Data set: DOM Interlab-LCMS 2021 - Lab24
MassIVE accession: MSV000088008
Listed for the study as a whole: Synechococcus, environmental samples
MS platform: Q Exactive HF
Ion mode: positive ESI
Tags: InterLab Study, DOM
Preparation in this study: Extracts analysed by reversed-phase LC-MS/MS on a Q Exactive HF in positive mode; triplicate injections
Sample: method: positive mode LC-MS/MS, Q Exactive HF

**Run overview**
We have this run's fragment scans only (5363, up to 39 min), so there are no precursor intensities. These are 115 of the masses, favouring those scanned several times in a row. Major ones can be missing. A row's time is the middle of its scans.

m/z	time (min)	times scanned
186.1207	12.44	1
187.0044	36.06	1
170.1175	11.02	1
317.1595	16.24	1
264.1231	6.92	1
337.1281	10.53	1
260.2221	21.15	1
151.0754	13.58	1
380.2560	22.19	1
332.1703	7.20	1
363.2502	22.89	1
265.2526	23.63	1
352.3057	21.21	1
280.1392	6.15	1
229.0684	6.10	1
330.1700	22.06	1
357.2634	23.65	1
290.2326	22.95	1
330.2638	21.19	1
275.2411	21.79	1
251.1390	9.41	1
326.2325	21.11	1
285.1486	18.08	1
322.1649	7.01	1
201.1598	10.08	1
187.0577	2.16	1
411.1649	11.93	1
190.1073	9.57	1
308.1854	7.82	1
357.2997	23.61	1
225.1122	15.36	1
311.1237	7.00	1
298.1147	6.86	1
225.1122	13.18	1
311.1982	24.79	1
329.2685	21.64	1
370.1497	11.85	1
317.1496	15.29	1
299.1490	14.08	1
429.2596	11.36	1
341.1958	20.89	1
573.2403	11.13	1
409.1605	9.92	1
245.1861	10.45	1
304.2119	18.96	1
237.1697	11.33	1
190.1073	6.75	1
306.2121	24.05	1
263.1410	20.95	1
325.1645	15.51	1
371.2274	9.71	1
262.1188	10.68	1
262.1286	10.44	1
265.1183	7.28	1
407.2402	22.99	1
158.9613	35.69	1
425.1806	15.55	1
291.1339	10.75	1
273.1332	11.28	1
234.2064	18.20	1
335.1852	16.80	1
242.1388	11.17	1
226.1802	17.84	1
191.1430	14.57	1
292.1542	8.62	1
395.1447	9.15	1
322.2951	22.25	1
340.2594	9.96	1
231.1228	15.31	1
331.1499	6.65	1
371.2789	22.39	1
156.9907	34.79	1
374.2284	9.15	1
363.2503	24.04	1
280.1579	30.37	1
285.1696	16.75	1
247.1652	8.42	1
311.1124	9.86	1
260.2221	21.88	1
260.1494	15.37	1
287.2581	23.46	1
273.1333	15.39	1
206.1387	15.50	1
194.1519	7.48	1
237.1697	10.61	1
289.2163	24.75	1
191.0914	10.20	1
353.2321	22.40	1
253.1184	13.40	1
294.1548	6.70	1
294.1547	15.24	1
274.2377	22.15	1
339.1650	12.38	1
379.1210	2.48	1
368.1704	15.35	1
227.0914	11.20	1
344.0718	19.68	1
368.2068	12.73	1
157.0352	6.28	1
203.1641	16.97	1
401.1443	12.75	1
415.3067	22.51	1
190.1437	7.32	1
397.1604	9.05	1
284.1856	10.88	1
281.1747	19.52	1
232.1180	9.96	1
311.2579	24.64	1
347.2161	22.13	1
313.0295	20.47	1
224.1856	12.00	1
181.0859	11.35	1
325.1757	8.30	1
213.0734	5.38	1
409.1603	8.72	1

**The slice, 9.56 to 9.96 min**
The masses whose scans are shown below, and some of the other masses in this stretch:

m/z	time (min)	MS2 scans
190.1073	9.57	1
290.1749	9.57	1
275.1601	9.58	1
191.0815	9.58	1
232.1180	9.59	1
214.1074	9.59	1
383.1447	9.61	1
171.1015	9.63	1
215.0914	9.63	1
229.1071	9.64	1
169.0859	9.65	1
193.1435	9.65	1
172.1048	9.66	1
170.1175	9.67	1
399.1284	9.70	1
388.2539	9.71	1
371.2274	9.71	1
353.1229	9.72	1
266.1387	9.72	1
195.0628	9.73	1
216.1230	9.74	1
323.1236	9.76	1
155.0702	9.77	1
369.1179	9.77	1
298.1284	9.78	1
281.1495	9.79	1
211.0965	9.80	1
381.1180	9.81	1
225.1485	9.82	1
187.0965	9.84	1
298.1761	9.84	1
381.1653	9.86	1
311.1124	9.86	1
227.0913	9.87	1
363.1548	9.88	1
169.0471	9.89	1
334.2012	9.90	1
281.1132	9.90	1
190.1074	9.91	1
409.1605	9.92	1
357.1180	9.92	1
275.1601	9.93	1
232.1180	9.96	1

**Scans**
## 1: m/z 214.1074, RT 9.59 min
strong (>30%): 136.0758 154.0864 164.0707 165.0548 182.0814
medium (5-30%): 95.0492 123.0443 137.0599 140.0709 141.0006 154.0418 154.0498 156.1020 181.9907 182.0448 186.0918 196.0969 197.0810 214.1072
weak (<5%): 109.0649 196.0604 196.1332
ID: Ion C10H16NO4+, likely [M+H]+ of C10H15NO4; structure open. Estimated probability 0.85.
Peak assignments: 95.0492 C6H7O+ | 109.0649 C7H9O+ | 123.0443 C7H7O2+ (loss of C3H9NO2) | 136.0758 C8H10NO+ (loss of C2H6O3) | 137.0599 C8H9O2+ (loss of C2H7NO2) | 140.0709 C7H10NO2+ (loss of C3H6O2) | 154.0498 C7H8NO3+ (loss of C3H8O) | 154.0864 C8H12NO2+ (loss of C2H4O2) | 156.1020 C8H14NO2+ (loss of C2H2O2) | 164.0707 C9H10NO2+ | 165.0548 C9H9O3+ | 182.0814 C9H12NO3+ (loss of CH4O) | 196.0969 C10H14NO3+ (loss of H2O) | 197.0810 C10H13O4+ (loss of NH3) | 214.1072 C10H16NO4+ precursor

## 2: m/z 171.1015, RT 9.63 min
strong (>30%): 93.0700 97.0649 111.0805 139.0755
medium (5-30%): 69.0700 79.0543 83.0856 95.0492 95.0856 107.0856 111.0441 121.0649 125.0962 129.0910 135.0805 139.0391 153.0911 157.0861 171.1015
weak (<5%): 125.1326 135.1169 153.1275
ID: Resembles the [M+H]+ spectrum of Methyl jasmonate (CCC=CCC1C(=O)CCC1CC(=O)OC, m/z 225.1485); the precursor differs by -C4H6. So [M+H]+ of C9H14O3. The formula is firmer than the structure.
Peak assignments: 69.0700 C5H9+ | 79.0543 C6H7+ (loss of C3H8O3) | 83.0856 C6H11+ (loss of C3H4O3) | 93.0700 C7H9+ (loss of C2H6O3) | 95.0492 C6H7O+ (loss of C3H8O2) | 95.0856 C7H11+ (loss of C2H4O3) | 97.0649 C6H9O+ (loss of C3H6O2) | 107.0856 C8H11+ (loss of CH2O2 + H2O) | 111.0441 C6H7O2+ (loss of C3H8O) | 111.0805 C7H11O+ (loss of C2H4O2) | 121.0649 C8H9O+ | 135.0805 C9H11O+ (loss of 2 H2O) | 139.0755 C8H11O2+ (loss of CH4O) | 153.0911 C9H13O2+ (loss of H2O) | 171.1015 C9H15O3+ precursor

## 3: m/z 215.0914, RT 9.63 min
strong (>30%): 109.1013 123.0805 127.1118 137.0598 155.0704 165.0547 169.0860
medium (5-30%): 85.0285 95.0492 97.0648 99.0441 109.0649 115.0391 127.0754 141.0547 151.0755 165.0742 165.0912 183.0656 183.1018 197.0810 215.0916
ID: Ion formula C10H15O5+; adduct and structure open. Estimated probability 1.00.
Peak assignments: 85.0285 C4H5O2+ | 95.0492 C6H7O+ | 97.0648 C6H9O+ | 99.0441 C5H7O2+ | 109.0649 C7H9O+ | 109.1013 C8H13+ | 115.0391 C5H7O3+ | 123.0805 C8H11O+ (loss of C2H4O4) | 127.0754 C7H11O2+ (loss of C3H4O3) | 127.1118 C8H15O+ (loss of C2O4) | 137.0598 C8H9O2+ (loss of C2H6O3) | 141.0547 C7H9O3+ (loss of C3H6O2) | 151.0755 C9H11O2+ (loss of CH2O2 + H2O) | 155.0704 C8H11O3+ (loss of C2H4O2) | 165.0547 C9H9O3+ | 169.0860 C9H13O3+ (loss of CH2O2) | 183.0656 C9H11O4+ (loss of CH4O) | 197.0810 C10H13O4+ (loss of H2O) | 215.0916 C10H15O5+ precursor

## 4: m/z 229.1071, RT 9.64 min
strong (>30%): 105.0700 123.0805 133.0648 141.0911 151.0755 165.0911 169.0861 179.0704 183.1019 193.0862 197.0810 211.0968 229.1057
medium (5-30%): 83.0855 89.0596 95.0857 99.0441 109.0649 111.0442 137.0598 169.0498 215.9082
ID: Ion C11H17O5+, likely [M+H]+ of C11H16O5; structure open. Estimated probability 0.98.
Peak assignments: 83.0855 C6H11+ | 89.0596 C4H9O2+ | 95.0857 C7H11+ | 99.0441 C5H7O2+ | 105.0700 C8H9+ | 109.0649 C7H9O+ | 111.0442 C6H7O2+ | 123.0805 C8H11O+ | 133.0648 C9H9O+ | 137.0598 C8H9O2+ (loss of C3H8O3) | 141.0911 C8H13O2+ (loss of C3H4O3) | 151.0755 C9H11O2+ (loss of C2H6O3) | 165.0911 C10H13O2+ (loss of CH2O2 + H2O) | 169.0498 C8H9O4+ (loss of C3H8O) | 169.0861 C9H13O3+ (loss of C2H4O2) | 179.0704 C10H11O3+ | 183.1019 C10H15O3+ (loss of CH2O2) | 193.0862 C11H13O3+ (loss of 2 H2O) | 197.0810 C10H13O4+ (loss of CH4O) | 211.0968 C11H15O4+ (loss of H2O) | 229.1057 C11H17O5+ precursor

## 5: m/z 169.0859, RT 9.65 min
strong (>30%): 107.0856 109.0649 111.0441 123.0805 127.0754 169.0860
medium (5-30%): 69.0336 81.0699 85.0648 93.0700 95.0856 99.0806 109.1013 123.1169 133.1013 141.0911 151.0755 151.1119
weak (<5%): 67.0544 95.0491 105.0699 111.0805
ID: Ion formula C9H13O3+; adduct and structure open. Estimated probability 1.00.
Peak assignments: 67.0544 C5H7+ | 69.0336 C4H5O+ | 81.0699 C6H9+ (loss of C3H4O3) | 85.0648 C5H9O+ (loss of C4H4O2) | 93.0700 C7H9+ (loss of C2H4O3) | 95.0491 C6H7O+ (loss of C3H6O2) | 95.0856 C7H11+ (loss of C2H2O3) | 99.0806 C6H11O+ (loss of C3H2O2) | 105.0699 C8H9+ (loss of CH2O2 + H2O) | 107.0856 C8H11+ (loss of CH2O3) | 109.0649 C7H9O+ (loss of C2H4O2) | 111.0441 C6H7O2+ (loss of C3H6O) | 111.0805 C7H11O+ (loss of C2H2O2) | 123.0805 C8H11O+ (loss of CH2O2) | 127.0754 C7H11O2+ (loss of C2H2O) | 141.0911 C8H13O2+ (loss of CO) | 151.0755 C9H11O2+ (loss of H2O) | 169.0860 C9H13O3+ precursor

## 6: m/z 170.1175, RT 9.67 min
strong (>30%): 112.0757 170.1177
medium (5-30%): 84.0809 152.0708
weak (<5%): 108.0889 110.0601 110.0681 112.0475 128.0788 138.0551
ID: Ion C9H16NO2+, likely [M+H]+ of C9H15NO2; structure open. Estimated probability 0.91.
Peak assignments: 84.0809 C5H10N+ (loss of C4H6O2) | 112.0757 C6H10NO+ (loss of C3H6O) | 170.1177 C9H16NO2+ precursor

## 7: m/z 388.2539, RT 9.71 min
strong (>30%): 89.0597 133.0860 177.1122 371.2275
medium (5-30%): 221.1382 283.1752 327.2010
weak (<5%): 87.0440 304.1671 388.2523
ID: Octaethylene glycol, OCCOCCOCCOCCOCCOCCOCCOCCO; C16H34O9, [M+NH4]+. No standard was run. Estimated probability 0.92. Likely class: Organooxygen compounds.
Peak assignments: 89.0597 C4H9O2+ from *CCOCCO | 133.0860 C6H13O3+ from *CCOCCOCCO | 177.1122 C8H17O4+ from *CCOCCOCCOCCO | 283.1752 C12H27O7+ from *OCCOCCOCCOCCOCCOCCO | 327.2010 C14H31O8+ from *OCCOCCOCCOCCOCCOCCOCCO | 371.2275 C16H35O9+ (loss of NH3) | 388.2523 C16H38NO9+ precursor
Chance of each structure for C16H34O9 [M+NH4]+: Octaethylene glycol, OCCOCCOCCOCCOCCOCCOCCOCCO 0.92 | other 0.08

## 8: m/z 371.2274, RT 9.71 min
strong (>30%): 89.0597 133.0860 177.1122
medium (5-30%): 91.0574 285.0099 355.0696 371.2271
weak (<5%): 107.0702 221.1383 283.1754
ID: Comes out with scan 7, and the two masses fit one molecule, C16H34O9, as [M+NH4]+ there and [M+H]+ here. [M+H]+ of C16H34O9, probably Octaethylene glycol, OCCOCCOCCOCCOCCOCCOCCOCCO. Estimated probability 0.90.
Peak assignments: 89.0597 C4H9O2+ from *CCOCCO | 133.0860 C6H13O3+ from *CCOCCOCCO | 177.1122 C8H17O4+ from *CCOCCOCCOCCO | 221.1383 C10H21O5+ from *CCOCCOCCOCCOCCO | 371.2271 C16H35O9+ precursor
Chance of each structure for C16H34O9 [M+H]+: Octaethylene glycol, OCCOCCOCCOCCOCCOCCOCCOCCO 0.90 | other 0.10

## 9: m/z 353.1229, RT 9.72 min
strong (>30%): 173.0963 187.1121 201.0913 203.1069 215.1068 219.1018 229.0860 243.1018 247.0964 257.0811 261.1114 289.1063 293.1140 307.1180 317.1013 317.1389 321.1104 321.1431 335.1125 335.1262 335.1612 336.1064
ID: Ion C17H21O8+, likely [M+H]+ of C17H20O8; structure open. Estimated probability 0.92.
Peak assignments: 173.0963 C12H13O+ | 187.1121 C13H15O+ | 201.0913 C13H13O2+ | 203.1069 C13H15O2+ | 215.1068 C14H15O2+ | 219.1018 C13H15O3+ | 229.0860 C14H13O3+ | 243.1018 C15H15O3+ | 247.0964 C14H15O4+ | 257.0811 C15H13O4+ | 261.1114 C15H17O4+ (loss of C2H4O4) | 307.1180 C16H19O6+ (loss of CH2O2) | 317.1013 C17H17O6+ (loss of 2 H2O) | 335.1125 C17H19O7+ (loss of H2O)

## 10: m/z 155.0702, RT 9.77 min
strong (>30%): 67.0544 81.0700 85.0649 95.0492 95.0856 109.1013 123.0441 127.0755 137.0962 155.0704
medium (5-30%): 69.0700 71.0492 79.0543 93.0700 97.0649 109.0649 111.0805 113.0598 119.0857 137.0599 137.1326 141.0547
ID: Ion formula C8H11O3+; adduct and structure open. May be an in-source fragment. Estimated probability 1.00.
Peak assignments: 67.0544 C5H7+ (loss of C3H4O3) | 69.0700 C5H9+ (loss of C3H2O3) | 71.0492 C4H7O+ (loss of C4H4O2) | 79.0543 C6H7+ (loss of C2H4O3) | 81.0700 C6H9+ (loss of C2H2O3) | 85.0649 C5H9O+ (loss of C3H2O2) | 93.0700 C7H9+ (loss of CH2O3) | 95.0492 C6H7O+ (loss of C2H4O2) | 97.0649 C6H9O+ (loss of C2H2O2) | 109.0649 C7H9O+ (loss of CH2O2) | 111.0805 C7H11O+ (loss of CO2) | 113.0598 C6H9O2+ (loss of C2H2O) | 123.0441 C7H7O2+ (loss of CH4O) | 127.0755 C7H11O2+ (loss of CO) | 137.0599 C8H9O2+ (loss of H2O) | 141.0547 C7H9O3+ (loss of CH2) | 155.0704 C8H11O3+ precursor

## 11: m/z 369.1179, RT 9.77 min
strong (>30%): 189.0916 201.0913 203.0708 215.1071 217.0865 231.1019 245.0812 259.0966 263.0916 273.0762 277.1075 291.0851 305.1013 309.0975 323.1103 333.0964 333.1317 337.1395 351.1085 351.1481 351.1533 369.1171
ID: Ion C17H21O9+, likely [M+H]+ of C17H20O9; structure open. Estimated probability 0.76.
Peak assignments: 189.0916 C12H13O2+ | 201.0913 C13H13O2+ | 203.0708 C12H11O3+ | 215.1071 C14H15O2+ | 217.0865 C13H13O3+ | 231.1019 C14H15O3+ | 245.0812 C14H13O4+ | 259.0966 C15H15O4+ | 263.0916 C14H15O5+ | 273.0762 C15H13O5+ | 277.1075 C15H17O5+ (loss of C2H4O4) | 305.1013 C16H17O6+ (loss of CH2O2 + H2O) | 309.0975 C15H17O7+ (loss of C2H4O2) | 333.0964 C17H17O7+ (loss of 2 H2O) | 351.1085 C17H19O8+ (loss of H2O) | 369.1171 C17H21O9+ precursor

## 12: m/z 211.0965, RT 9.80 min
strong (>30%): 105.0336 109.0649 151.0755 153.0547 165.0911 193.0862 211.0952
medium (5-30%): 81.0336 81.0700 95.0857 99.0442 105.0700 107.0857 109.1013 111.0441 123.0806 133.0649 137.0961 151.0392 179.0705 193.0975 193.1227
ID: Ion C11H15O4+, likely [M+H]+ of C11H14O4; structure open. Estimated probability 0.92.
Peak assignments: 81.0336 C5H5O+ | 81.0700 C6H9+ | 95.0857 C7H11+ | 99.0442 C5H7O2+ | 105.0336 C7H5O+ | 105.0700 C8H9+ | 107.0857 C8H11+ | 109.0649 C7H9O+ | 109.1013 C8H13+ | 111.0441 C6H7O2+ | 123.0806 C8H11O+ (loss of C3H4O3) | 133.0649 C9H9O+ (loss of C2H6O3) | 137.0961 C9H13O+ (loss of C2H2O3) | 151.0392 C8H7O3+ (loss of C3H8O) | 151.0755 C9H11O2+ (loss of C2H4O2) | 153.0547 C8H9O3+ (loss of C3H6O) | 165.0911 C10H13O2+ (loss of CH2O2) | 179.0705 C10H11O3+ (loss of CH4O) | 193.0862 C11H13O3+ (loss of H2O) | 211.0952 C11H15O4+ precursor

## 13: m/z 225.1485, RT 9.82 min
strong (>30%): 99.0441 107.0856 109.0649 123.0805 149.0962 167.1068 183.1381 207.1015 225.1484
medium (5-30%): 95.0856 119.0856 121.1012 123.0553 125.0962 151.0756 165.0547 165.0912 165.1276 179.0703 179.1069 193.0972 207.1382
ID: Ion C13H21O3+, likely [M+H]+ of C13H20O3; structure open. Estimated probability 0.78.
Peak assignments: 95.0856 C7H11+ | 99.0441 C5H7O2+ | 107.0856 C8H11+ | 109.0649 C7H9O+ | 119.0856 C9H11+ | 121.1012 C9H13+ | 123.0805 C8H11O+ | 125.0962 C8H13O+ | 149.0962 C10H13O+ (loss of C3H8O2) | 151.0756 C9H11O2+ (loss of C4H10O) | 165.0912 C10H13O2+ (loss of C3H8O) | 165.1276 C11H17O+ (loss of C2H4O2) | 167.1068 C10H15O2+ (loss of C3H6O) | 179.1069 C11H15O2+ (loss of C2H6O) | 183.1381 C11H19O2+ (loss of C2H2O) | 207.1382 C13H19O2+ (loss of H2O) | 225.1484 C13H21O3+ precursor

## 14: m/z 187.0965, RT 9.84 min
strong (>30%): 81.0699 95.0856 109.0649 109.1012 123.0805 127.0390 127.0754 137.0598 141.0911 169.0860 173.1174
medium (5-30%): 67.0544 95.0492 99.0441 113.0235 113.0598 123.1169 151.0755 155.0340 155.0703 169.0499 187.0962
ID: Ion C9H15O4+, likely [M+H]+ of C9H14O4; structure open. Estimated probability 0.97.
Peak assignments: 67.0544 C5H7+ | 81.0699 C6H9+ | 95.0492 C6H7O+ (loss of C3H8O3) | 95.0856 C7H11+ (loss of C2H4O4) | 99.0441 C5H7O2+ (loss of C4H8O2) | 109.0649 C7H9O+ (loss of C2H6O3) | 109.1012 C8H13+ (loss of CH2O4) | 113.0235 C5H5O3+ (loss of C4H10O) | 113.0598 C6H9O2+ (loss of C3H6O2) | 123.0805 C8H11O+ (loss of CH2O2 + H2O) | 127.0390 C6H7O3+ (loss of C3H8O) | 127.0754 C7H11O2+ (loss of C2H4O2) | 137.0598 C8H9O2+ | 141.0911 C8H13O2+ (loss of CH2O2) | 151.0755 C9H11O2+ (loss of 2 H2O) | 155.0703 C8H11O3+ (loss of CH4O) | 169.0860 C9H13O3+ (loss of H2O) | 187.0962 C9H15O4+ precursor

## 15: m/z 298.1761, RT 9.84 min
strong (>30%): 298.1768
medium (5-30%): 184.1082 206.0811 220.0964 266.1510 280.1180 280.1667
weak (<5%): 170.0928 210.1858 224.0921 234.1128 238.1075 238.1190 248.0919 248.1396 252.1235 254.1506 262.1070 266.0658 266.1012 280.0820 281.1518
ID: Ion formula C14H24N3O4+; adduct and structure open. Another ion of the same compound would help confirm this. Estimated probability 0.94.
Peak assignments: 170.0928 C7H12N3O2+ | 184.1082 C8H14N3O2+ | 206.0811 C11H12NO3+ | 210.1858 C13H24NO+ (loss of CN2O3) | 220.0964 C12H14NO3+ | 224.0921 C11H14NO4+ (loss of C3H10N2) | 234.1128 C13H16NO3+ | 238.1075 C12H16NO4+ (loss of C2H8N2) | 238.1190 C11H16N3O3+ (loss of C3H8O) | 248.1396 C13H18N3O2+ | 252.1235 C13H18NO4+ (loss of CH6N2) | 254.1506 C12H20N3O3+ (loss of C2H4O) | 266.1510 C13H20N3O3+ (loss of CH4O) | 280.1667 C14H22N3O3+ (loss of H2O) | 298.1768 C14H24N3O4+ precursor

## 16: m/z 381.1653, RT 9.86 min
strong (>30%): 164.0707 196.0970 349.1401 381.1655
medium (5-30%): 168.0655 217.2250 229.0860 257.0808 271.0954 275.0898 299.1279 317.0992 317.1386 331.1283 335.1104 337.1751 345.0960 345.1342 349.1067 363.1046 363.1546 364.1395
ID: Ion formula C18H25N2O7+; adduct and structure open. Another ion of the same compound would help confirm this. Estimated probability 0.95.
Peak assignments: 164.0707 C9H10NO2+ | 168.0655 C8H10NO3+ | 196.0970 C10H14NO3+ | 229.0860 C14H13O3+ | 257.0808 C15H13O4+ | 331.1283 C17H19N2O5+ | 337.1751 C17H25N2O5+ (loss of CO2) | 349.1401 C17H21N2O6+ (loss of CH4O) | 363.1546 C18H23N2O6+ (loss of H2O) | 364.1395 C18H22NO7+ (loss of NH3) | 381.1655 C18H25N2O7+ precursor

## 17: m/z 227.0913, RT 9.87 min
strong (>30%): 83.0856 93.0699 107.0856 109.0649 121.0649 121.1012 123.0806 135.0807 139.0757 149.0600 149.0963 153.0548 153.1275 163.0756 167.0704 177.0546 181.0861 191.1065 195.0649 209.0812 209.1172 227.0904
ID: Ion formula C11H15O5+; adduct and structure open. Estimated probability 1.00.
Peak assignments: 83.0856 C6H11+ | 93.0699 C7H9+ | 107.0856 C8H11+ | 109.0649 C7H9O+ | 121.0649 C8H9O+ | 121.1012 C9H13+ | 123.0806 C8H11O+ | 135.0807 C9H11O+ (loss of C2H4O4) | 139.0757 C8H11O2+ (loss of C3H4O3) | 149.0600 C9H9O2+ (loss of C2H6O3) | 149.0963 C10H13O+ (loss of CH2O4) | 153.0548 C8H9O3+ (loss of C3H6O2) | 163.0756 C10H11O2+ (loss of CH2O2 + H2O) | 167.0704 C9H11O3+ (loss of C2H4O2) | 177.0546 C10H9O3+ | 181.0861 C10H13O3+ (loss of CH2O2) | 195.0649 C10H11O4+ (loss of CH4O) | 209.0812 C11H13O4+ (loss of H2O) | 227.0904 C11H15O5+ precursor

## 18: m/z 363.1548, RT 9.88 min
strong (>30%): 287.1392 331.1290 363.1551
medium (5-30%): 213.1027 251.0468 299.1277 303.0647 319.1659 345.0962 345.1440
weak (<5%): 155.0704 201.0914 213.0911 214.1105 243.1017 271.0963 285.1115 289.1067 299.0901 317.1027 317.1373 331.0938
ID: Ion formula C18H23N2O6+; adduct and structure open. Estimated probability 0.99.
Peak assignments: 155.0704 C8H11O3+ | 201.0914 C13H13O2+ | 213.0911 C14H13O2+ | 213.1027 C13H13N2O+ | 243.1017 C15H15O3+ | 271.0963 C16H15O4+ (loss of C2H8N2O2) | 287.1392 C16H19N2O3+ (loss of C2H4O3) | 289.1067 C16H17O5+ (loss of C2H6N2O) | 317.1027 C17H17O6+ (loss of CH6N2) | 319.1659 C17H23N2O4+ (loss of CO2) | 331.1290 C17H19N2O5+ (loss of CH4O) | 345.1440 C18H21N2O5+ (loss of H2O) | 363.1551 C18H23N2O6+ precursor

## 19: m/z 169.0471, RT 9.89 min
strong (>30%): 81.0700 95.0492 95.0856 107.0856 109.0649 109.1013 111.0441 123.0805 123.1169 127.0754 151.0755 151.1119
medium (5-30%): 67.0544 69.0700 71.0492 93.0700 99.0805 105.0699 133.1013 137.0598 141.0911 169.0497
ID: Best ion formula, uncertain: C6H10NaO4+. This spectrum alone may not be enough to confirm it. Some main peaks are unassigned, so the spectrum may be mixed.

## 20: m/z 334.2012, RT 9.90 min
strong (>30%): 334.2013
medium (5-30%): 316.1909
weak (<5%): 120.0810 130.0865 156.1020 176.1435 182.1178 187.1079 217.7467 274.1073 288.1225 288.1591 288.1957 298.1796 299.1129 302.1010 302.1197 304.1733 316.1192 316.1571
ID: Tentatively Drotebanol, COc1ccc2c(c1OC)C13CCN(C)C(C2)C1(O)CCC(O)C3 (C19H27NO4, [M+H]+). Estimated probability 0.50.
Peak assignments: 120.0810 C8H10N+ | 130.0865 C6H12NO2+ | 156.1020 C8H14NO2+ | 176.1435 C12H18N+ | 182.1178 C10H16NO2+ | 288.1591 C17H22NO3+ (loss of C2H6O) | 288.1957 C18H26NO2+ (loss of CH2O2) | 298.1796 C19H24NO2+ (loss of 2 H2O) | 316.1909 C19H26NO3+ (loss of H2O) | 334.2013 C19H28NO4+ precursor
Chance of each structure for C19H27NO4 [M+H]+: Drotebanol, COc1ccc2c(c1OC)C13CCN(C)C(C2)C1(O)CCC(O)C3 0.50 | C=C1CC(O)C2C(OC(=O)C2N2CCCCC2)C2C(C)C(=O)CC12 0.06 | other 0.44

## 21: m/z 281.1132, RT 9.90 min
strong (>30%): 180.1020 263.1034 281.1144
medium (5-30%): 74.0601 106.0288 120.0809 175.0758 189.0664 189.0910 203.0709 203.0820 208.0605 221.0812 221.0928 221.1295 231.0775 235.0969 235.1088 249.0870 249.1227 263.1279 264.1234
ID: Ion formula C13H17N2O5+; adduct and structure open. Estimated probability 1.00.
Peak assignments: 74.0601 C3H8NO+ | 106.0288 C6H4NO+ | 120.0809 C8H10N+ | 175.0758 C11H11O2+ | 180.1020 C10H14NO2+ | 189.0664 C10H9N2O2+ (loss of C3H8O3) | 189.0910 C12H13O2+ (loss of CH4N2O3) | 203.0709 C12H11O3+ (loss of CH6N2O2) | 203.0820 C11H11N2O2+ (loss of C2H6O3) | 208.0605 C10H10NO4+ (loss of C3H7NO) | 221.0812 C12H13O4+ (loss of CH4N2O) | 221.0928 C11H13N2O3+ (loss of C2H4O2) | 231.0775 C12H11N2O3+ | 235.1088 C12H15N2O3+ (loss of CH2O2) | 249.0870 C12H13N2O4+ (loss of CH4O) | 263.1034 C13H15N2O4+ (loss of H2O) | 281.1144 C13H17N2O5+ precursor

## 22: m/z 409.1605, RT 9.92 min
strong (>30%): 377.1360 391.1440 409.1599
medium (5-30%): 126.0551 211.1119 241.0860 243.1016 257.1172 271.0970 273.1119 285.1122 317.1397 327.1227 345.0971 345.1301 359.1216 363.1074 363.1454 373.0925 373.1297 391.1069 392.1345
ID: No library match. No confident formula. Precursor loses NH3 to 392.1345. Low-mass fragments fit 126.0551 C6H8NO2+.

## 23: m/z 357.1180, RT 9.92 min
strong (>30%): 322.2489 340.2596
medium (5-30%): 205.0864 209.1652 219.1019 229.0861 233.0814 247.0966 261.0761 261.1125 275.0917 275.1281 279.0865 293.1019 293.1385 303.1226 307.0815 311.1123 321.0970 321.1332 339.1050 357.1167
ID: Ion C16H21O9+, likely [M+H]+ of C16H20O9; structure open.

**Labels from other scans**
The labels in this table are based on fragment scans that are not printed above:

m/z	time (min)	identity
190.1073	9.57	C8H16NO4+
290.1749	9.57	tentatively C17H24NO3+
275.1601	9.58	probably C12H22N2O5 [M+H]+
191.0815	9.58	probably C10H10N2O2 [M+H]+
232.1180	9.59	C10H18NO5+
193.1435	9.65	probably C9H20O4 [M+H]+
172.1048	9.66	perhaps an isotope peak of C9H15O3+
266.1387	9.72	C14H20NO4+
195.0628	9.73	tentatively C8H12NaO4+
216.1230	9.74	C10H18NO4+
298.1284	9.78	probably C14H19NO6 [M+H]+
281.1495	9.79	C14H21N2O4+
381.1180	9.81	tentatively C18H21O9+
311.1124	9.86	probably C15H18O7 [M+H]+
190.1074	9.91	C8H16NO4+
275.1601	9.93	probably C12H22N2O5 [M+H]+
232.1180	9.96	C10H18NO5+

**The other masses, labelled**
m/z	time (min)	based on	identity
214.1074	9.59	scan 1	probably C10H15NO4 [M+H]+
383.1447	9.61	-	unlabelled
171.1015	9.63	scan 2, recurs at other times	probably C9H14O3 [M+H]+ (perhaps background, or a peak's tail)
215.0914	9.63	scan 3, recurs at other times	C10H15O5+ (perhaps background, or a peak's tail)
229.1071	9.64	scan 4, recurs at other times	probably C11H16O5 [M+H]+ (perhaps background, or a peak's tail)
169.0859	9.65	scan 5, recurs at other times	C9H13O3+ (perhaps background, or a peak's tail)
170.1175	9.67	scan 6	probably C9H15NO2 [M+H]+
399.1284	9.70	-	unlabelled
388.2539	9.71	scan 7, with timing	probably [M+NH4]+ of the molecule that gives 371.2274 (likely Octaethylene glycol), usually a lab contaminant
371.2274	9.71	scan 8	likely Octaethylene glycol, C16H34O9 [M+H]+, usually a lab contaminant
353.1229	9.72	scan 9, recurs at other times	probably C17H20O8 [M+H]+ (perhaps background, or a peak's tail)
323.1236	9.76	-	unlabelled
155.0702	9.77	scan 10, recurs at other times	C8H11O3+ (perhaps background, or a peak's tail)
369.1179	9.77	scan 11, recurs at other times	probably C17H20O9 [M+H]+ (perhaps background, or a peak's tail)
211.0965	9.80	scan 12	probably C11H14O4 [M+H]+
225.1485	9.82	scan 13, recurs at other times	probably C13H20O3 [M+H]+ (perhaps background, or a peak's tail)
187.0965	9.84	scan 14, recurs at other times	probably C9H14O4 [M+H]+ (perhaps background, or a peak's tail)
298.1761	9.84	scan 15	probably C14H24N3O4+
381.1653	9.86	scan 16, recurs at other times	probably C18H25N2O7+ (perhaps background, or a peak's tail)
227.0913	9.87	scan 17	C11H15O5+
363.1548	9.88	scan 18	C18H23N2O6+
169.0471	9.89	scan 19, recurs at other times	tentatively C6H10NaO4+ (the spectrum may be mixed) (perhaps background, or a peak's tail)
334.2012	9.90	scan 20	tentatively Drotebanol, C19H27NO4 [M+H]+
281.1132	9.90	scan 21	C13H17N2O5+
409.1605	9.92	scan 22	unlabelled
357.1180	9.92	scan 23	probably C16H20O9 [M+H]+

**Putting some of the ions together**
- At 9.71 min, 2 masses probably come from one molecule, likely Octaethylene glycol (C16H34O9), usually a lab contaminant: 371.2274 [M+H]+ and 388.2539 [M+NH4]+.